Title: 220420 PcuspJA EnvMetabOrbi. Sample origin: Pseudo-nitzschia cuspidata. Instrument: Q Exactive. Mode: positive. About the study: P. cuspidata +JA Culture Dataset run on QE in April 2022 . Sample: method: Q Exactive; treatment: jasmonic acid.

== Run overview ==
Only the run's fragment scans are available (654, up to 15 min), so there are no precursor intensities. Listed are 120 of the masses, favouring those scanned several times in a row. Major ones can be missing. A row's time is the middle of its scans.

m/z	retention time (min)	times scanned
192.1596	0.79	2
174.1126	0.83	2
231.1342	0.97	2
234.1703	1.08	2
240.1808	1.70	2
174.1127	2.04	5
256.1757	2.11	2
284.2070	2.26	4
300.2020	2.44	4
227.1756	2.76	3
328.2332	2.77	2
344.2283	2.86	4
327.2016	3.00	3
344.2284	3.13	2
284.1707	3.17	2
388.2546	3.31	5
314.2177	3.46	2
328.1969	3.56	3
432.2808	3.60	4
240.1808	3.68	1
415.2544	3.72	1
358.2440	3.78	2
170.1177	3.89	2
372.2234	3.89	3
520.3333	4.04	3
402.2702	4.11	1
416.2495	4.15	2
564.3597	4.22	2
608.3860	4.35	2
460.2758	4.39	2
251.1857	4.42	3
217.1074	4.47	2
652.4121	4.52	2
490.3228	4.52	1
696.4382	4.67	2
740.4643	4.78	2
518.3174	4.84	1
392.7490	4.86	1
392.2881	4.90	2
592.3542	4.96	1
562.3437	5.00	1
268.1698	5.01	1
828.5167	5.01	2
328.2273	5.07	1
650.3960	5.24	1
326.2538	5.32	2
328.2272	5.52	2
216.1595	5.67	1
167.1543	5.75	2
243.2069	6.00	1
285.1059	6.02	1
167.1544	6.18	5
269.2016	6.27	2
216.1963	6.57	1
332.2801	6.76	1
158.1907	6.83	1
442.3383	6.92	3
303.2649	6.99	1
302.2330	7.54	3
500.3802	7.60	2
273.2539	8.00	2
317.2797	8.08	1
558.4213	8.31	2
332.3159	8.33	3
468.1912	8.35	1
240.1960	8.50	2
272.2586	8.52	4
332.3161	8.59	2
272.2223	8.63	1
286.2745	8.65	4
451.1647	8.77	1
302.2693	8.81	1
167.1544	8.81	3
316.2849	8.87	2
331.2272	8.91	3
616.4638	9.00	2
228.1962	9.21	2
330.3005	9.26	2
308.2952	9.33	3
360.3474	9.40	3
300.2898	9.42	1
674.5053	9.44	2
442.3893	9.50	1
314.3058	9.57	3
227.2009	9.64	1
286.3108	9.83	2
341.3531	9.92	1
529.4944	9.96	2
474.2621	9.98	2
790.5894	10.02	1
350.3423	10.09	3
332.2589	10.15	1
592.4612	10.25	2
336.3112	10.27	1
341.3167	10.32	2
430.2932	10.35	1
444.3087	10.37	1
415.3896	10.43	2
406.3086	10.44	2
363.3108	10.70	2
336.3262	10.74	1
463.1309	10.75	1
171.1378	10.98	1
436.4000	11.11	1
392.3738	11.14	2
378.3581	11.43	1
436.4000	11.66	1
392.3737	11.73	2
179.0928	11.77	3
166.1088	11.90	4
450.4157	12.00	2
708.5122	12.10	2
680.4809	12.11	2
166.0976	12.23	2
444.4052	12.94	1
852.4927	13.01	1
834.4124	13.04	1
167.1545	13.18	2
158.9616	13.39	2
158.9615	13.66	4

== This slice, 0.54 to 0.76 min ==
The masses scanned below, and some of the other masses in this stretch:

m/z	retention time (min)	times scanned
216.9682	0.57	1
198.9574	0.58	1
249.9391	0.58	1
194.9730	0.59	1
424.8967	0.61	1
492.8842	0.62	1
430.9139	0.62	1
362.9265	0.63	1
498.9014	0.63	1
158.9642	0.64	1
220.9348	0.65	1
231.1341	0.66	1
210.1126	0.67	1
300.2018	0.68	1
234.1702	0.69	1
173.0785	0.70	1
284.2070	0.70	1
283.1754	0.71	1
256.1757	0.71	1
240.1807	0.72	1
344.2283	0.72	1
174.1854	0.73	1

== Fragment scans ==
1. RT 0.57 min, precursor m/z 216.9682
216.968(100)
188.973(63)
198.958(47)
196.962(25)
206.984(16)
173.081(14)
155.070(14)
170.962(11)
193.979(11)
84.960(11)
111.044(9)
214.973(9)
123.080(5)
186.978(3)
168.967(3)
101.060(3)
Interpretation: Likely inorganic or metal-containing ion. (p = 0.80)

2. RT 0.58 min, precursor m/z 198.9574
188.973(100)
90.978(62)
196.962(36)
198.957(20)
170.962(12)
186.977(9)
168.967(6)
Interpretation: Likely inorganic or metal-containing ion. (p = 0.80)

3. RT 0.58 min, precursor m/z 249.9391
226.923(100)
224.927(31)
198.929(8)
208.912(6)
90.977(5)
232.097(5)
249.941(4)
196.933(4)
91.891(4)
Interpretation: Likely inorganic or metal-containing ion. (p = 0.80)

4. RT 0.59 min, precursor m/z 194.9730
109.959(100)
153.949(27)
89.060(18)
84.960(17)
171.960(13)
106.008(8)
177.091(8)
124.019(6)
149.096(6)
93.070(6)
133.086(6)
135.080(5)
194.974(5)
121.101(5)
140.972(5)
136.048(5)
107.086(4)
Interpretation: No confident formula. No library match.

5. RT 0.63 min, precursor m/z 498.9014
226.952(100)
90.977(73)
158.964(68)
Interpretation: Likely salt cluster ion. (p = 0.96)

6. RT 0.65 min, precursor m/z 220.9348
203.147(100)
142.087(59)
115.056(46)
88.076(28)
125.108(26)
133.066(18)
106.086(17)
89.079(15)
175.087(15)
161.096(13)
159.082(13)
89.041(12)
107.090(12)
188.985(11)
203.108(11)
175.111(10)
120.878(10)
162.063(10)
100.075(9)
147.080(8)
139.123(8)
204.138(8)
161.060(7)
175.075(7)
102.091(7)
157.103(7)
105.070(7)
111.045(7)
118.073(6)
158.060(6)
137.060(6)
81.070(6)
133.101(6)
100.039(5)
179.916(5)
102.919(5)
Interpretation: No confident formula. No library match.

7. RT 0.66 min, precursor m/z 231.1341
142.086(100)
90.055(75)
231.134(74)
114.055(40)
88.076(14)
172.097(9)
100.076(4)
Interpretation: Composition C10H19N2O4+; not identified further. (p = 0.98). Class: Carboxylic acids and derivatives.
Peak assignments: m/z 88.076 C4H10NO+; m/z 90.055 C3H8NO2+; m/z 100.076 C5H10NO+; m/z 114.055 C5H8NO2+; m/z 142.086 C7H12NO2+ (C3H7NO2 lost); m/z 172.097 C8H14NO3+ (C2H5NO lost); m/z 231.134 C10H19N2O4+ precursor

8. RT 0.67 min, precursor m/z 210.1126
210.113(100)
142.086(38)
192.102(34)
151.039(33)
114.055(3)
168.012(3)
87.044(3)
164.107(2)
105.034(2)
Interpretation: Likely formula C11H15NO3 ([M+H]+, ion C11H16NO3+). (p = 0.72).
Peak assignments: m/z 87.044 C4H7O2+; m/z 105.034 C7H5O+; m/z 114.055 C5H8NO2+ (C6H8O lost); m/z 142.086 C7H12NO2+ (C4H4O lost); m/z 151.039 C8H7O3+ (C3H9N lost); m/z 164.107 C10H14NO+ (CH2O2 lost); m/z 192.102 C11H14NO2+ (H2O lost); m/z 210.113 C11H16NO3+ precursor

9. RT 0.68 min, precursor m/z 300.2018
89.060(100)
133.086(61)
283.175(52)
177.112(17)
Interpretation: Hexaethylene glycol, OCCOCCOCCOCCOCCOCCO or a close isomer (C12H26O7, [M+NH4]+). (p = 0.95). Class: Organooxygen compounds.
Ranked candidates for C12H26O7 [M+NH4]+: Hexaethylene glycol, OCCOCCOCCOCCOCCOCCO, p=0.47; none of these, p=0.53
Peak assignments: m/z 89.060 C4H9O2+; m/z 133.086 C6H13O3+; m/z 283.175 C12H27O7+ (NH3 lost)

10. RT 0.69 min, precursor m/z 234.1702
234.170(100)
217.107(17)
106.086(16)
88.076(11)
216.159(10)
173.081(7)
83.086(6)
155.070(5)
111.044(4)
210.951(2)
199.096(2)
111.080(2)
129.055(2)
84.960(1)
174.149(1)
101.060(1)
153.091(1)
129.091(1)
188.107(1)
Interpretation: Likely formula C11H23NO4 ([M+H]+, ion C11H24NO4+). (p = 0.76).
Peak assignments: m/z 83.086 C6H11+; m/z 88.076 C4H10NO+; m/z 101.060 C5H9O2+; m/z 106.086 C4H12NO2+; m/z 111.044 C6H7O2+; m/z 111.080 C7H11O+; m/z 129.091 C7H13O2+; m/z 153.091 C9H13O2+; m/z 174.149 C9H20NO2+ (C2H4O2 lost); m/z 216.159 C11H22NO3+ (H2O lost); m/z 234.170 C11H24NO4+ precursor

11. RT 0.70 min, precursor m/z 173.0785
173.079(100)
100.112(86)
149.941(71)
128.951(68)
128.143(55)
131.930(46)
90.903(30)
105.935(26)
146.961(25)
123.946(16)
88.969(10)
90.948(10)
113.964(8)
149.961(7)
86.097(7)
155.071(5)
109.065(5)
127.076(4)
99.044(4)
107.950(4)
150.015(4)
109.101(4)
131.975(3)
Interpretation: Ion formula probably C6H14NaO4+. This spectrum alone may not be enough to confirm it. Much of the strong signal is not assigned to this ion.

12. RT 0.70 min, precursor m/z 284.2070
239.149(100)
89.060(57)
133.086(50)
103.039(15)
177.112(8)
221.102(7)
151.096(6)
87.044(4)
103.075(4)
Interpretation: Likely formula C12H26O6 ([M+NH4]+, ion C12H30NO6+). (p = 0.91). Class: Organooxygen compounds.
Ranked candidates for C12H26O6 [M+NH4]+: 3,6,9,12,15-Pentaoxaheptadecan-1-ol, CCOCCOCCOCCOCCOCCO, p=0.33; none of these, p=0.67
Peak assignments: m/z 87.044 C4H7O2+; m/z 89.060 C4H9O2+; m/z 103.039 C4H7O3+; m/z 103.075 C5H11O2+; m/z 133.086 C6H13O3+; m/z 151.096 C6H15O4+; m/z 239.149 C10H23O6+ (C2H7N lost)

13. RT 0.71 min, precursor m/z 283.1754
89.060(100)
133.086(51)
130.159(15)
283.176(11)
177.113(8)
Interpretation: Comes out with scan 9, and the two masses fit one molecule, C12H26O7, as [M+NH4]+ there and [M+H]+ here. Putatively Hexaethylene glycol (C12H26O7, [M+H]+): O(CCOCCO)CCOCCOCCOCCO. Class: Organooxygen compounds.
Peak assignments: m/z 89.060 C4H9O2+; m/z 133.086 C6H13O3+; m/z 177.113 C8H17O4+; m/z 283.176 C12H27O7+ precursor

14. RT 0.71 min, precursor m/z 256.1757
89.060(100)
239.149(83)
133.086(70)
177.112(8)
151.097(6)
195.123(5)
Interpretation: Likely pentaethylene glycol, OCCOCCOCCOCCOCCO or a close isomer (C10H22O6, [M+NH4]+). (p = 0.75). Class: Organooxygen compounds.
Ranked candidates for C10H22O6 [M+NH4]+: pentaethylene glycol, OCCOCCOCCOCCOCCO, p=0.46; none of these, p=0.54
Peak assignments: m/z 89.060 C4H9O2+; m/z 133.086 C6H13O3+; m/z 151.097 C6H15O4+; m/z 177.112 C8H17O4+; m/z 195.123 C8H19O5+ (C2H7NO lost); m/z 239.149 C10H23O6+ (NH3 lost)

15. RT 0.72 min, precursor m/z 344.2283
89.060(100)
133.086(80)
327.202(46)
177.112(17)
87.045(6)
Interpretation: C14H30O8, seen as [M+NH4]+; assigned to heptaethylene glycol, OCCOCCOCCOCCOCCOCCOCCO. (p = 0.95). Class: Organooxygen compounds.
Ranked candidates for C14H30O8 [M+NH4]+: heptaethylene glycol, OCCOCCOCCOCCOCCOCCOCCO, p=0.95; none of these, p=0.05
Peak assignments: m/z 87.045 C4H7O2+; m/z 89.060 C4H9O2+; m/z 133.086 C6H13O3+; m/z 177.112 C8H17O4+; m/z 327.202 C14H31O8+ (NH3 lost)

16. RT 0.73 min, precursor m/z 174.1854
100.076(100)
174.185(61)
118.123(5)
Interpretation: Composition C10H24NO+; not identified further.

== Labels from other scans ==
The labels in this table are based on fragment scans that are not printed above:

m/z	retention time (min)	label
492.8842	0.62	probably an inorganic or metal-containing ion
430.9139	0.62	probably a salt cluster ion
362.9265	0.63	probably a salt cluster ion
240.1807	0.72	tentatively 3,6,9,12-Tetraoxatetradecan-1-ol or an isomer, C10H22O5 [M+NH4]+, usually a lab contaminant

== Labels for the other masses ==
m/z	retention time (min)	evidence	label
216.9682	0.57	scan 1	probably an inorganic or metal-containing ion
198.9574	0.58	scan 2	probably an inorganic or metal-containing ion
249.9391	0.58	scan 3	probably an inorganic or metal-containing ion
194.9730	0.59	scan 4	no label
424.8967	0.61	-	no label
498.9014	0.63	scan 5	probably a salt cluster ion
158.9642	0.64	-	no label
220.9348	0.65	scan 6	no label
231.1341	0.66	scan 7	C10H19N2O4+
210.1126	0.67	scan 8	probably C11H15NO3 [M+H]+
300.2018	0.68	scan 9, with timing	probably [M+NH4]+ of the molecule that gives 283.1754 (putatively Hexaethylene glycol), usually a lab contaminant
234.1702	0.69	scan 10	probably C11H23NO4 [M+H]+
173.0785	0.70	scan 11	tentatively C6H14NaO4+ (the spectrum may be mixed)
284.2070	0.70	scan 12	probably C12H26O6 [M+NH4]+
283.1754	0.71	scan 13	putatively Hexaethylene glycol, C12H26O7 [M+H]+, usually a lab contaminant
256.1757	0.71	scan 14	likely pentaethylene glycol or an isomer, C10H22O6 [M+NH4]+, usually a lab contaminant
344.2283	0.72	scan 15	heptaethylene glycol, C14H30O8 [M+NH4]+, usually a lab contaminant
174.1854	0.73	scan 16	probably C10H24NO+

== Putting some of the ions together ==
- At 0.71 min, 2 masses probably come from one molecule, putatively Hexaethylene glycol (C12H26O7), usually a lab contaminant: 283.1754 [M+H]+ and 300.2018 [M+NH4]+.